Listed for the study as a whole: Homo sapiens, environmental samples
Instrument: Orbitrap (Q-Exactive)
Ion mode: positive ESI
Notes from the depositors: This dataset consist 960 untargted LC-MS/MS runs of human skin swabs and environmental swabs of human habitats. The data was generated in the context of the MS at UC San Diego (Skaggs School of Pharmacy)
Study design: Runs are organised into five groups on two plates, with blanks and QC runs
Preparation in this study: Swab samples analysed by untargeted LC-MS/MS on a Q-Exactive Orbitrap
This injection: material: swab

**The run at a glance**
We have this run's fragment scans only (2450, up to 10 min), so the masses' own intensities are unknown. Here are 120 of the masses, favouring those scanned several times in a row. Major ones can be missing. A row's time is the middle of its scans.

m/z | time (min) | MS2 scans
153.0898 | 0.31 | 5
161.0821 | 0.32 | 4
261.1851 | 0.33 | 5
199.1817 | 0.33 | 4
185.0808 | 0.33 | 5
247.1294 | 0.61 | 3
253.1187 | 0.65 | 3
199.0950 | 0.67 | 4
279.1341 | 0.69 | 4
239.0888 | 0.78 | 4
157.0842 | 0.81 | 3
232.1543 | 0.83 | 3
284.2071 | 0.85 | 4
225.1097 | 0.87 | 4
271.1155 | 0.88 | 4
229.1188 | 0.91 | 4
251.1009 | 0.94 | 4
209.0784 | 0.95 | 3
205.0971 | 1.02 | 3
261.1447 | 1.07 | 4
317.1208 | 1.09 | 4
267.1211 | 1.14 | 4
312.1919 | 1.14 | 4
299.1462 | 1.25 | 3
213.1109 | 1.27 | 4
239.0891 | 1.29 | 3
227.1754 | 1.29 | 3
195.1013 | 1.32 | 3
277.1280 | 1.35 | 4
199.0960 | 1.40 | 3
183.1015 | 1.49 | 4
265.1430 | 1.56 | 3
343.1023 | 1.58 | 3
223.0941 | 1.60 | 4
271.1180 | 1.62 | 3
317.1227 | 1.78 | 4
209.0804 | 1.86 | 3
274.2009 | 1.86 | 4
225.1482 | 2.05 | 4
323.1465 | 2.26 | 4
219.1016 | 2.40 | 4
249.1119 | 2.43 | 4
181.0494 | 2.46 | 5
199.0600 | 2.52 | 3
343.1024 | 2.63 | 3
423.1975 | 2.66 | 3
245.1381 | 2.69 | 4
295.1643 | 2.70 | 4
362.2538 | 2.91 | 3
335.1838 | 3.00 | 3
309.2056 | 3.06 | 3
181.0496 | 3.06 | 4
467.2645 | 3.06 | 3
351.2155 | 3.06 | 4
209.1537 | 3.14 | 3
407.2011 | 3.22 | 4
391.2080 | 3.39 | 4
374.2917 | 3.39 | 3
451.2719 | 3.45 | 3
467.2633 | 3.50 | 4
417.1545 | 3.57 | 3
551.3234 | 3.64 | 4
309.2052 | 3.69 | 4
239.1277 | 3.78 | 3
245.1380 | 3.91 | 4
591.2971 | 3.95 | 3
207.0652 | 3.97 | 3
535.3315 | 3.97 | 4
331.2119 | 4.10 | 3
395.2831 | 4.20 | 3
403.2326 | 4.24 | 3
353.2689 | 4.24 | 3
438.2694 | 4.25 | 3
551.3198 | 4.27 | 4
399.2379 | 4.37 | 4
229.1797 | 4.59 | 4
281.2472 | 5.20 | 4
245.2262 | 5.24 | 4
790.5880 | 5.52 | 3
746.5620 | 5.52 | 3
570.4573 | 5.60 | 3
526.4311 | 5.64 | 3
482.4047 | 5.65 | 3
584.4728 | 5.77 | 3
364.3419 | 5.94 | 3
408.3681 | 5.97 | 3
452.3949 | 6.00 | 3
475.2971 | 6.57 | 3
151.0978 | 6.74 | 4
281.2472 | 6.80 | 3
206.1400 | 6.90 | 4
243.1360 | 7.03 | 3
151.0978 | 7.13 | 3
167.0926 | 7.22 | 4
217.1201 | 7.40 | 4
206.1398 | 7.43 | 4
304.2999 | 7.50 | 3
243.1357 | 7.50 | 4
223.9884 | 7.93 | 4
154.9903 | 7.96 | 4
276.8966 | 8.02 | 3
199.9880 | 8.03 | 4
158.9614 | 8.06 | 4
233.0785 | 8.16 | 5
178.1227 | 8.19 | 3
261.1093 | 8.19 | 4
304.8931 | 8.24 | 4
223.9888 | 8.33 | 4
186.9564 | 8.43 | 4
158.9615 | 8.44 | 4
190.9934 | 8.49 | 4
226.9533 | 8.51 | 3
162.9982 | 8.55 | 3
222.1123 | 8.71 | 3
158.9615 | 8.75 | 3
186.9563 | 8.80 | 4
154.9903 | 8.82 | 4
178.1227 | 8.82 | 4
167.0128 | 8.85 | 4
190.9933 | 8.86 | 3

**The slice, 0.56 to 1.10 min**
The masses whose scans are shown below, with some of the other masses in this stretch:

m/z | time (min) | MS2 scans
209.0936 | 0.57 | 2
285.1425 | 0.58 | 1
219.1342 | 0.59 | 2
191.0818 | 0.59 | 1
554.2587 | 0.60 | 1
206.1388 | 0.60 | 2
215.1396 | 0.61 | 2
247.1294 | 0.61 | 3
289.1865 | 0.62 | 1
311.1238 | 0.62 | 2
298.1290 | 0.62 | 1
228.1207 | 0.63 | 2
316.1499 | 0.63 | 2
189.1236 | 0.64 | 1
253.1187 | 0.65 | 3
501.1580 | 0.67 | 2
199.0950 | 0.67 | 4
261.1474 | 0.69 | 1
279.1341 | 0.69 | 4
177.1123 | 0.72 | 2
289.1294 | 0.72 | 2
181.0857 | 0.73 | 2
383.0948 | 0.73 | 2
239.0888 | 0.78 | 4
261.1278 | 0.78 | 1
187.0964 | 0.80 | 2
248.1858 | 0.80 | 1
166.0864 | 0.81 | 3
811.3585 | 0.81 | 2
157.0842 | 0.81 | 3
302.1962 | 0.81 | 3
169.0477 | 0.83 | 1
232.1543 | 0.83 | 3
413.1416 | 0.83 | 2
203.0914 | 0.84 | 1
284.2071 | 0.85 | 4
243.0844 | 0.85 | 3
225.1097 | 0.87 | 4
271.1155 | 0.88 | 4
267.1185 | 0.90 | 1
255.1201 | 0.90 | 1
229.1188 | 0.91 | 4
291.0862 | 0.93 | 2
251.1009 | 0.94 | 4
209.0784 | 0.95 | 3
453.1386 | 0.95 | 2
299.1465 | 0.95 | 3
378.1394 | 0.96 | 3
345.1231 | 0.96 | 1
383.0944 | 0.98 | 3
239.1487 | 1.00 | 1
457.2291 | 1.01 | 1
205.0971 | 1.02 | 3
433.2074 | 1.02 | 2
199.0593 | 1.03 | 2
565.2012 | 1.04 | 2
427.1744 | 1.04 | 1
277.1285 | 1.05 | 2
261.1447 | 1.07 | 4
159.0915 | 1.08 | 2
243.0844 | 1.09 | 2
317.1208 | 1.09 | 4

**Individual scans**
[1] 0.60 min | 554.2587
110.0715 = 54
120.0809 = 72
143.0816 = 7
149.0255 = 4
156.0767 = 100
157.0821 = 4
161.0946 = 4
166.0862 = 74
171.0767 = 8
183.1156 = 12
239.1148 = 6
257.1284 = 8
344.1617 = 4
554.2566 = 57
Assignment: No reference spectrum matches. No formula scored well. By mass alone: 171.0767 C7H11N2O3+, 156.0767 C6H10N3O2+, 143.0816 C6H11N2O2+, 120.0809 C8H10N+.

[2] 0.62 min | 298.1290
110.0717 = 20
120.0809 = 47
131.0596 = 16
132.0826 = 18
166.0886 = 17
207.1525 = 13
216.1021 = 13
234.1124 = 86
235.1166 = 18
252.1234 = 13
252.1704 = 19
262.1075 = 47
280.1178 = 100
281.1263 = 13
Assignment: C14H20NO6+; most likely C14H19NO6 as [M+H]+. No structure assigned. Estimated probability 0.93.
Fragment ions: 120.0809: C8H10N+; 216.1021: C13H14NO2+; 234.1124: C13H16NO3+ (loss of CH2O2 + H2O); 252.1234: C13H18NO4+ (loss of CH2O2); 262.1075: C14H16NO4+ (loss of 2 H2O); 280.1178: C14H18NO5+ (loss of H2O); 281.1263: C14H19NO5+•
Structure candidates for C14H19NO6 [M+H]+, most likely first: O=C(O)C(Cc1ccccc1)NCC1(O)OCC(O)C1O 24%; O=C(O)C(Cc1ccccc1)NCC(=O)C(O)C(O)CO 19%; not listed 57%

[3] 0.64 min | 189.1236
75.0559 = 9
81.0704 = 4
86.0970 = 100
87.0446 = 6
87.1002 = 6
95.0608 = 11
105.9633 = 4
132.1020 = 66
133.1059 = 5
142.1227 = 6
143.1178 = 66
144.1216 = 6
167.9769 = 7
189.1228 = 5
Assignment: [M+H]+, C8H16N2O3, CC(C)CC(NC(=O)CN)C(=O)O, Gly-Leu [level 2] Isomers are not excluded.
Fragment ions: 75.0559: C2H7N2O+; 86.0970: C5H12N+; 87.0446: C4H7O2+; 132.1020: C6H14NO2+ (loss of C2H3NO); 143.1178: C7H15N2O+ (loss of CH2O2); 189.1228: C8H17N2O3+ precursor

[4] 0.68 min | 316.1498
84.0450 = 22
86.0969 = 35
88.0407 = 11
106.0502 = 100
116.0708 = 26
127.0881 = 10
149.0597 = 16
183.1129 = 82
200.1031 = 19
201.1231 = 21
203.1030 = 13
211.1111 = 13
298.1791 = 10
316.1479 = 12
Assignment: The ion is C13H22N3O6+. Estimated probability 0.93.
Fragment ions: 84.0450: C4H6NO+; 86.0969: C5H12N+; 106.0502: C3H8NO3+; 116.0708: C5H10NO2+; 149.0597: C9H9O2+; 183.1129: C9H15N2O2+; 200.1031: C8H14N3O3+; 201.1231: C9H17N2O3+; 203.1030: C8H15N2O4+; 316.1479: C13H22N3O6+ precursor

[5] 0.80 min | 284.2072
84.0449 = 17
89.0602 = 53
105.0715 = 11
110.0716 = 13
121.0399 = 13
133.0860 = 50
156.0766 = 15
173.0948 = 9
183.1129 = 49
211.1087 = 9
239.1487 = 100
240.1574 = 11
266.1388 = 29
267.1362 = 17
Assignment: C12H30NO6+; most likely C12H26O6 as [M+NH4]+. No structure assigned. This scan alone may not settle the call. Estimated probability 0.85.
Fragment ions: 89.0602: C4H9O2+; 133.0860: C6H13O3+; 239.1487: C10H23O6+ (loss of C2H7N)
Structure candidates for C12H26O6 [M+NH4]+, most likely first: 3,6,9,12,15-Pentaoxaheptadecan-1-ol, CCOCCOCCOCCOCCOCCO 44%; not listed 56%

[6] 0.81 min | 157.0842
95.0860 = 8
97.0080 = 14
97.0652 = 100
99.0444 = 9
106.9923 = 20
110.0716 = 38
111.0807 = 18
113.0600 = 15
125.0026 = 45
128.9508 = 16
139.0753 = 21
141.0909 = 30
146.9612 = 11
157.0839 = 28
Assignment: Ion formula probably C6H14NaO3+. This spectrum alone may not be enough to confirm it.

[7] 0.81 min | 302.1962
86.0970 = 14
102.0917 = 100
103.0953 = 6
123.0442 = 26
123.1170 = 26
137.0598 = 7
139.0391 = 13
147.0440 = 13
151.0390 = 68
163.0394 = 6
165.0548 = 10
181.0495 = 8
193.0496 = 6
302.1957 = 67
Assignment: Tentatively CC1(C)CC(OC(=O)CCC(=O)O)CC(C)(C)N1CCO (C15H27NO5, [M+H]+). Estimated probability 0.70.
Fragment ions: 86.0970: C5H12N+; 102.0917: C5H12NO+; 123.0442: C7H7O2+; 123.1170: C9H15+; 137.0598: C8H9O2+; 139.0391: C7H7O3+; 147.0440: C9H7O2+; 151.0390: C8H7O3+; 163.0394: C9H7O3+; 165.0548: C9H9O3+; 302.1957: C15H28NO5+ precursor
Structure candidates for C15H27NO5 [M+H]+, most likely first: CC1(C)CC(OC(=O)CCC(=O)O)CC(C)(C)N1CCO 70%; not listed 30%

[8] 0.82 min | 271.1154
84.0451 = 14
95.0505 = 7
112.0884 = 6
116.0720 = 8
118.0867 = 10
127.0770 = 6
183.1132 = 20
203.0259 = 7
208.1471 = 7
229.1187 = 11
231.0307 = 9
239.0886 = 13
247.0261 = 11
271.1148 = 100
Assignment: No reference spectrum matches. No formula scored well. Mass differences fit CH4O to 239.0886. By mass alone: 118.0867 C5H12NO2+, 84.0451 C4H6NO+.

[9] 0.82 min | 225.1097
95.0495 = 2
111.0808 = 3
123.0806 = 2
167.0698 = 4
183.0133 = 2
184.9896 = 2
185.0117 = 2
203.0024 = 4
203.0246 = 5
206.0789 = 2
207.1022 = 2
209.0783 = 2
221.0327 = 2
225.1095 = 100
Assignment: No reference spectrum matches. No formula scored well. By mass alone: 111.0808 C7H11O+.

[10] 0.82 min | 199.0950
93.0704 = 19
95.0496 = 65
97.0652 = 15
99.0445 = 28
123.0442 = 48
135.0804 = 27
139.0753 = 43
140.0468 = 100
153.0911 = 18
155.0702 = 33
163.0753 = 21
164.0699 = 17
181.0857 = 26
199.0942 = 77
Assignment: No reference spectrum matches. No formula scored well. Mass differences fit H2O to 181.0857, 2 H2O to 163.0753, C2H4O2 to 139.0753, CH2O2 + H2O to 135.0804. By mass alone: 123.0442 C7H7O2+, 99.0445 C5H7O2+, 97.0652 C6H9O+, 95.0496 C6H7O+, 93.0704 C7H9+.

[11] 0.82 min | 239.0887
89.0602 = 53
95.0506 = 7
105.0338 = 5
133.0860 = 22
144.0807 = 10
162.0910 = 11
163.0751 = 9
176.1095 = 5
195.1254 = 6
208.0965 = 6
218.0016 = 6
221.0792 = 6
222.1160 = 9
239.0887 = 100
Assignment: C10H16NaO5+; most likely C10H16O5 as [M+Na]+. No structure assigned. This scan alone may not settle the call. Estimated probability 0.73.
Fragment ions: 89.0602: C4H9O2+; 105.0338: C7H5O+; 133.0860: C6H13O3+; 163.0751: C10H11O2+; 221.0792: C10H14NaO4+ (loss of H2O); 239.0887: C10H16NaO5+ precursor

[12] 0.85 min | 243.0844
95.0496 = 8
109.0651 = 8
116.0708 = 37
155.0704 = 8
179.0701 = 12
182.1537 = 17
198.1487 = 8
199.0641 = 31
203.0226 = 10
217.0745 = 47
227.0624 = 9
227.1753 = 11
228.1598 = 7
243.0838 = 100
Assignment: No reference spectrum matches. No formula scored well.

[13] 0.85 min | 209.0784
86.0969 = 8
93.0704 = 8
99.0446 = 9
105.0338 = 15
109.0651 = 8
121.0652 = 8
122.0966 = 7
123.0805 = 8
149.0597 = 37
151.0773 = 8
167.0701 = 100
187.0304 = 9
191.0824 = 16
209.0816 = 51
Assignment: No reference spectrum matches. No formula scored well. By mass alone: 109.0651 C7H9O+, 99.0446 C5H7O2+, 93.0704 C7H9+.

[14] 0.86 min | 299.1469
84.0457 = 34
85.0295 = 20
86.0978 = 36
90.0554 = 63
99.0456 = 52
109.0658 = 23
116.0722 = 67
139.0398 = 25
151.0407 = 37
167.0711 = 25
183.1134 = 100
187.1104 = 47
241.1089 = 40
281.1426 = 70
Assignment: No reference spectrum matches. No formula scored well. By mass alone: 90.0554 C3H8NO2+.

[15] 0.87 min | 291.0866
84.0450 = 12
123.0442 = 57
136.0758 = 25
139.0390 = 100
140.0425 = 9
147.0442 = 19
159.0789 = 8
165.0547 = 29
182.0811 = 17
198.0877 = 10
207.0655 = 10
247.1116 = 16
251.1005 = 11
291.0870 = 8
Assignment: Tentatively epicatechin, Oc1cc(O)c2c(c1)OC(c1ccc(O)c(O)c1)C(O)C2 (C15H14O6, [M+H]+). Estimated probability 0.59.
Fragment ions: 123.0442: C7H7O2+; 139.0390: C7H7O3+; 147.0442: C9H7O2+; 165.0547: C9H9O3+; 207.0655: C11H11O4+ (loss of C4H4O2); 291.0870: C15H15O6+ precursor
Structure candidates for C15H14O6 [M+H]+, most likely first: epicatechin, Oc1cc(O)c2c(c1)OC(c1ccc(O)c(O)c1)C(O)C2 59%; Oc1cc(O)c(CC2OC2c2ccc(O)c(O)c2)c(O)c1 3%; 2-(2,3-dihydroxyphenyl)-3,4-dihydro-2H-chromene-3,5,7-triol, Oc1cc(O)c2c(c1)OC(c1cccc(O)c1O)C(O)C2 3%; not listed 35%

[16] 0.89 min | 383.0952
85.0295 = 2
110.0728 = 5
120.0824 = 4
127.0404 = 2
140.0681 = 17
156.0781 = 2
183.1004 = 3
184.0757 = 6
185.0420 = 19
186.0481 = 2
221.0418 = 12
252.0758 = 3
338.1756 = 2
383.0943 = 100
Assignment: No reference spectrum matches. No formula scored well. Mass differences fit C6H10O5 to 221.0418.

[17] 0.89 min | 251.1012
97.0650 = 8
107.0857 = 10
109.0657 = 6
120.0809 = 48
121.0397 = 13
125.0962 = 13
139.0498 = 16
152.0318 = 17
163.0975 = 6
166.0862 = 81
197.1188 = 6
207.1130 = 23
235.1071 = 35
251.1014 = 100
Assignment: Ion formula probably C10H16N2NaO4+. This scan alone may not settle the call. Estimated probability 0.56.
Fragment ions: 97.0650: C6H9O+; 107.0857: C8H11+; 109.0657: C7H9O+; 120.0809: C8H10N+; 121.0397: C6H5N2O+; 139.0498: C6H7N2O2+; 152.0318: C5H7NNaO3+ (loss of C5H9NO); 163.0975: C7H15O4+ (loss of C3HN2Na); 166.0862: C9H12NO2+ (loss of CH4NNaO2); 251.1014: C10H16N2NaO4+ precursor
Structure candidates for C10H16N2O4 [M+Na]+, most likely first: 3-(3,6-dioxo-5-propan-2-ylpiperazin-2-yl)propanoic acid, CC(C)C1NC(=O)C(CCC(=O)O)NC1=O 20%; not listed 80%

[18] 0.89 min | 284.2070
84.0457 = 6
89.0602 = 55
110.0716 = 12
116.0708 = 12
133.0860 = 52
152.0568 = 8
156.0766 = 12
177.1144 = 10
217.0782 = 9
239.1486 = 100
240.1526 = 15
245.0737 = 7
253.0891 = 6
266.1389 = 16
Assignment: C12H30NO6+; most likely C12H26O6 as [M+NH4]+. No structure assigned. This scan alone may not settle the call. Estimated probability 0.86.
Fragment ions: 89.0602: C4H9O2+; 133.0860: C6H13O3+; 239.1486: C10H23O6+ (loss of C2H7N)
Structure candidates for C12H26O6 [M+NH4]+, most likely first: 3,6,9,12,15-Pentaoxaheptadecan-1-ol, CCOCCOCCOCCOCCOCCO 49%; not listed 51%

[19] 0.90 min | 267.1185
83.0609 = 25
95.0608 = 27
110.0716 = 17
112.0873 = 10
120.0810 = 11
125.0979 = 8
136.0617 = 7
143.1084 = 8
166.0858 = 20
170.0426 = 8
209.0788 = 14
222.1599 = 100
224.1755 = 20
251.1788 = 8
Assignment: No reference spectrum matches. No formula scored well. By mass alone: 95.0608 C5H7N2+, 83.0609 C4H7N2+.

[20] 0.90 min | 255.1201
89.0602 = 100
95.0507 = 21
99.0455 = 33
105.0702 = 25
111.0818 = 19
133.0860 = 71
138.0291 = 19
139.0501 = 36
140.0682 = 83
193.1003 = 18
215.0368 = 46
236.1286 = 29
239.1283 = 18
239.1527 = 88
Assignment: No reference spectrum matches. No formula scored well. By mass alone: 105.0702 C8H9+, 89.0602 C4H9O2+.

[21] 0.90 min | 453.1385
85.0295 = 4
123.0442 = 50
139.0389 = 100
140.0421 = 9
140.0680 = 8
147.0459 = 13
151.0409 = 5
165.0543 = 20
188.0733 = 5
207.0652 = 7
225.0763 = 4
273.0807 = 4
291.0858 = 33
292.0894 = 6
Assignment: [M+H]+ of C21H24O11; a weak lead is Catechin 7-O-glucopyranoside, OCC1OC(Oc2cc(O)c3c(c2)OC(c2ccc(O)c(O)c2)C(O)C3)C(O)C(O)C1O or something close to it. Estimated probability 0.50.
Fragment ions: 123.0442: C7H7O2+; 139.0389: C7H7O3+; 165.0543: C9H9O3+; 207.0652: C11H11O4+; 225.0763: C11H13O5+; 291.0858: C15H15O6+

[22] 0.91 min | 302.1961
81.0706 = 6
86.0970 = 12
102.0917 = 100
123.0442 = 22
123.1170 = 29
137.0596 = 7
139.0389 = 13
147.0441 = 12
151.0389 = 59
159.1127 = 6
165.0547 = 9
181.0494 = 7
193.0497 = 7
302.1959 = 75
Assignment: Tentatively CC1(C)CC(OC(=O)CCC(=O)O)CC(C)(C)N1CCO (C15H27NO5, [M+H]+). Estimated probability 0.70.
Fragment ions: 81.0706: C6H9+; 86.0970: C5H12N+; 102.0917: C5H12NO+; 123.0442: C7H7O2+; 123.1170: C9H15+; 137.0596: C8H9O2+; 139.0389: C7H7O3+; 147.0441: C9H7O2+; 151.0389: C8H7O3+; 165.0547: C9H9O3+; 302.1959: C15H28NO5+ precursor
Structure candidates for C15H27NO5 [M+H]+, most likely first: CC1(C)CC(OC(=O)CCC(=O)O)CC(C)(C)N1CCO 70%; not listed 30%

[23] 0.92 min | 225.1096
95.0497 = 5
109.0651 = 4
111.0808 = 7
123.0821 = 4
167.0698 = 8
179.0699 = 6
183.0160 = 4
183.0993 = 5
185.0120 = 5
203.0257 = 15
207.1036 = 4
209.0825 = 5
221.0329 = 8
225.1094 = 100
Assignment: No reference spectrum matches. No formula scored well. Mass differences fit C2H2O to 183.0993. By mass alone: 111.0808 C7H11O+.

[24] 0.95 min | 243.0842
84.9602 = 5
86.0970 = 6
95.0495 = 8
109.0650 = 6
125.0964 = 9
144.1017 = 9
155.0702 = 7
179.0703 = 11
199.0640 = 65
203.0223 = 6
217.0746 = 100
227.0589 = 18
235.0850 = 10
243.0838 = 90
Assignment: Ion formula probably C9H16NaO6+. This ion alone may not settle the call. Much of the strong signal is not assigned to this ion.

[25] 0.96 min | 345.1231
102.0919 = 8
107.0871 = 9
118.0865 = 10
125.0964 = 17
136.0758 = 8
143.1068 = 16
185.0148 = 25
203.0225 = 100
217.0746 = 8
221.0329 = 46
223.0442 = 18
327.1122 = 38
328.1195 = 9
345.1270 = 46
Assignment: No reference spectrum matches. No formula scored well. Mass differences fit H2O to 327.1122. By mass alone: 143.1068 C8H15O2+, 136.0758 C8H10NO+, 118.0865 C5H12NO2+, 102.0919 C5H12NO+.

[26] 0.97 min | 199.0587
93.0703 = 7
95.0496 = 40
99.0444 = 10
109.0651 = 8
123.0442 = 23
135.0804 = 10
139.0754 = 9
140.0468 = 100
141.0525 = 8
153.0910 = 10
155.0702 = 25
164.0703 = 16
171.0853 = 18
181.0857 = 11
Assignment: [M+H]+ of C9H10O5; a weak lead is Syringic acid, COc1cc(C(=O)O)cc(OC)c1O or something close to it. Estimated probability 0.54.
Fragment ions: 93.0703: C7H9+; 95.0496: C6H7O+; 99.0444: C5H7O2+; 109.0651: C7H9O+ (loss of C2H2O4); 123.0442: C7H7O2+ (loss of C2H4O3); 140.0468: C7H8O3+•; 155.0702: C8H11O3+ (loss of CO2)
Structure candidates for C9H10O5 [M+H]+, most likely first: Syringic acid, COc1cc(C(=O)O)cc(OC)c1O 34%; 3-Hydroxy-4,5-dimethoxybenzoic acid, COc1cc(C(=O)O)cc(O)c1OC 16%; not listed 50%

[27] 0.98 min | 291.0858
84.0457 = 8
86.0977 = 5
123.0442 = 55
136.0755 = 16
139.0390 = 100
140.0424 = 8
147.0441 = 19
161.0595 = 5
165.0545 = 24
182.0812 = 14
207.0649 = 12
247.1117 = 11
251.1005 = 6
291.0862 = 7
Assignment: Tentatively epicatechin, Oc1cc(O)c2c(c1)OC(c1ccc(O)c(O)c1)C(O)C2 (C15H14O6, [M+H]+). This scan alone may not settle the call. Estimated probability 0.57.
Fragment ions: 123.0442: C7H7O2+; 139.0390: C7H7O3+; 147.0441: C9H7O2+; 161.0595: C10H9O2+; 165.0545: C9H9O3+; 207.0649: C11H11O4+ (loss of C4H4O2); 291.0862: C15H15O6+ precursor
Structure candidates for C15H14O6 [M+H]+, most likely first: epicatechin, Oc1cc(O)c2c(c1)OC(c1ccc(O)c(O)c1)C(O)C2 57%; Oc1cc(O)c(CC2OC2c2ccc(O)c(O)c2)c(O)c1 3%; 2-(2,3-dihydroxyphenyl)-3,4-dihydro-2H-chromene-3,5,7-triol, Oc1cc(O)c2c(c1)OC(c1cccc(O)c1O)C(O)C2 3%; not listed 37%

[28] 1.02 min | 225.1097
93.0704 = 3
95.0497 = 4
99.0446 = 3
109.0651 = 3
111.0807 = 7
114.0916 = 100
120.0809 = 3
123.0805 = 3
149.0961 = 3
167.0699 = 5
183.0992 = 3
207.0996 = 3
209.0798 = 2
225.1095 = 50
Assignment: Ion formula probably C10H18NaO4+. Much of the strong signal is not assigned to this ion.

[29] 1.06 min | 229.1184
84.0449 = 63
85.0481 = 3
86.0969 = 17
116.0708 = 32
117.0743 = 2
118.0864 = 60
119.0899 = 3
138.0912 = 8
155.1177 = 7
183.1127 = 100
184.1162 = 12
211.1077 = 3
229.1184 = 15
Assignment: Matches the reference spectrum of Pyroglutamylvaline. Formula C10H16N2O4, ion [M+H]+, structure C(NC(=O)C1CCC(=O)N1)(C(=O)O)C(C)C. No standard was run, so an isomer is possible.
Fragment ions: 84.0449: C4H6NO+ (piece *C1CCC(=O)N1); 86.0969: C5H12N+; 116.0708: C5H10NO2+; 118.0864: C5H12NO2+; 138.0912: C8H12NO+ (loss of C2H5NO3); 155.1177: C8H15N2O+ (loss of C2H2O3); 183.1127: C9H15N2O2+ (loss of CH2O2); 211.1077: C10H15N2O3+ (loss of H2O); 229.1184: C10H17N2O4+ precursor

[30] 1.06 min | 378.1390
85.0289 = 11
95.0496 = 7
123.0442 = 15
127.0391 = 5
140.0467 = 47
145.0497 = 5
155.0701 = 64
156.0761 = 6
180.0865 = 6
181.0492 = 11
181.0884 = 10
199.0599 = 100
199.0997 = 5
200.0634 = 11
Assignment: Glucosyringic acid, COc1cc(C(=O)O)cc(OC)c1OC1OC(CO)C(O)C(O)C1O or a close isomer (C15H20O10, [M+NH4]+). Estimated probability 0.94. Class: Tannins.
Fragment ions: 85.0289: C4H5O2+; 95.0496: C6H7O+; 123.0442: C7H7O2+; 127.0391: C6H7O3+; 140.0467: C7H8O3+•; 145.0497: C6H9O4+; 155.0701: C8H11O3+; 180.0865: C6H14NO5+; 181.0492: C9H9O4+; 181.0884: C13H11N+•; 199.0599: C9H11O5+
Structure candidates for C15H20O10 [M+NH4]+, most likely first: Glucosyringic acid, COc1cc(C(=O)O)cc(OC)c1OC1OC(CO)C(O)C(O)C1O 40%; Benzoic acid + 1O, 2MeO, O-Hex, COc1cc(C(=O)OC2OC(CO)C(O)C(O)C2O)cc(OC)c1O 12%; not listed 48%

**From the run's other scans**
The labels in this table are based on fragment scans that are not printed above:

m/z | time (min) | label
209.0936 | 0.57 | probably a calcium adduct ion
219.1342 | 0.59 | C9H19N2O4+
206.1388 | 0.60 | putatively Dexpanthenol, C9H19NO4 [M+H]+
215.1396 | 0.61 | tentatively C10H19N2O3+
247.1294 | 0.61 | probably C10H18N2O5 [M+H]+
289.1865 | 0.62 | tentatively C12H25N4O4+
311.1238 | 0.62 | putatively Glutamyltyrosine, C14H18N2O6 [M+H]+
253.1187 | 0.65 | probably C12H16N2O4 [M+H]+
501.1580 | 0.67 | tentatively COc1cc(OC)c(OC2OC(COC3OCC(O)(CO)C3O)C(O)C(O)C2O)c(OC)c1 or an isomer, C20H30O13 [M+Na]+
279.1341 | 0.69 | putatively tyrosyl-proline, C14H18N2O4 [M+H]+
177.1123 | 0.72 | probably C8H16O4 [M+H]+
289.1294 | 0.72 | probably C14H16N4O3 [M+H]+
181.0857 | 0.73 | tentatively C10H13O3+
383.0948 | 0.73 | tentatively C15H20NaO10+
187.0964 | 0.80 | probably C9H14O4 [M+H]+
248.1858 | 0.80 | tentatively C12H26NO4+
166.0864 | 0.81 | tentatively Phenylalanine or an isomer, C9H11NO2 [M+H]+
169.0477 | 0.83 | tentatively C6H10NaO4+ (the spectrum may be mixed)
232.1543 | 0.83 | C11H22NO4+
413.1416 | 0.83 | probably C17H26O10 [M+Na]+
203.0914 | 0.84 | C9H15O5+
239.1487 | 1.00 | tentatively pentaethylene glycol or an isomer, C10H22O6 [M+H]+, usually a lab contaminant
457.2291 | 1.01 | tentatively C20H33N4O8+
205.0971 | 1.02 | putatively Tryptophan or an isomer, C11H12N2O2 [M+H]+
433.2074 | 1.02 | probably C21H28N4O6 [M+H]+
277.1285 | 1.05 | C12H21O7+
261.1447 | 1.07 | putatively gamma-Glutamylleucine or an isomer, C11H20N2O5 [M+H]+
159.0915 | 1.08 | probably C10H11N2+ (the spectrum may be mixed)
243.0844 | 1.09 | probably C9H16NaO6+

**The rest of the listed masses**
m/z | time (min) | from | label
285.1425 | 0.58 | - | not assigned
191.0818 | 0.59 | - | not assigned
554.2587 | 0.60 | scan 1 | not assigned
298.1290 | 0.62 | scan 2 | probably C14H19NO6 [M+H]+
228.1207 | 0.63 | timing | probably [M+Na]+ of the molecule that gives 206.1388 (putatively Dexpanthenol)
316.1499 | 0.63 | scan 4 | C13H22N3O6+
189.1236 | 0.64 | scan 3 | putatively Gly-Leu or an isomer, C8H16N2O3 [M+H]+
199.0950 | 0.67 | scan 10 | not assigned
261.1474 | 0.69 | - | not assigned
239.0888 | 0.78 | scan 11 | probably C10H16O5 [M+Na]+
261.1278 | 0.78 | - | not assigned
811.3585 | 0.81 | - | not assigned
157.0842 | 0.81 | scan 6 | tentatively C6H14NaO3+
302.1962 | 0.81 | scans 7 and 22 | tentatively CC1(C)CC(OC(=O)CCC(=O)O)CC(C)(C)N1CCO, C15H27NO5 [M+H]+, usually a lab contaminant
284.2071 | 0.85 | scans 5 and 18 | probably C12H26O6 [M+NH4]+
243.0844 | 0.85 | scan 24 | tentatively C9H16NaO6+ (the spectrum may be mixed)
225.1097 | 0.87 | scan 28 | tentatively C10H18NaO4+ (the spectrum may be mixed)
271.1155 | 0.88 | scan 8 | not assigned
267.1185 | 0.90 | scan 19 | not assigned
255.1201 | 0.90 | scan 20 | not assigned
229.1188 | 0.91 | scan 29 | putatively Pyroglutamylvaline, C10H16N2O4 [M+H]+
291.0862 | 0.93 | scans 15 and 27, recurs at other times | tentatively epicatechin, C15H14O6 [M+H]+ (perhaps background, or a peak's tail)
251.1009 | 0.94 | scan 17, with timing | probably [M+Na]+ of the molecule that gives 229.1188 (putatively Pyroglutamylvaline)
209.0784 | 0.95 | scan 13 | not assigned
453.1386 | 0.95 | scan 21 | tentatively Catechin 7-O-glucopyranoside or an isomer, C21H24O11 [M+H]+
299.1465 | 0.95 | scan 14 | not assigned
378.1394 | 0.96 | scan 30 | Glucosyringic acid or an isomer, C15H20O10 [M+NH4]+
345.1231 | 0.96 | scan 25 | not assigned
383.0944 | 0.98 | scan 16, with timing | probably [M+Na]+ of the molecule that gives 378.1394 (Glucosyringic acid or an isomer)
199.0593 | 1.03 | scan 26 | tentatively Syringic acid or an isomer, C9H10O5 [M+H]+
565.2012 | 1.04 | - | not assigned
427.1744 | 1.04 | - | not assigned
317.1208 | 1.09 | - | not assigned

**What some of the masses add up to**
- At 0.60 min, 2 masses probably come from one molecule, putatively Dexpanthenol (C9H19NO4): 206.1388 [M+H]+ and 228.1207 [M+Na]+.
- At 0.91 min, 2 masses probably come from one molecule, putatively Pyroglutamylvaline (C10H16N2O4): 229.1188 [M+H]+ and 251.1009 [M+Na]+.
- At 0.96 min, 2 masses probably come from one molecule, Glucosyringic acid or an isomer (C15H20O10): 378.1394 [M+NH4]+ and 383.0944 [M+Na]+.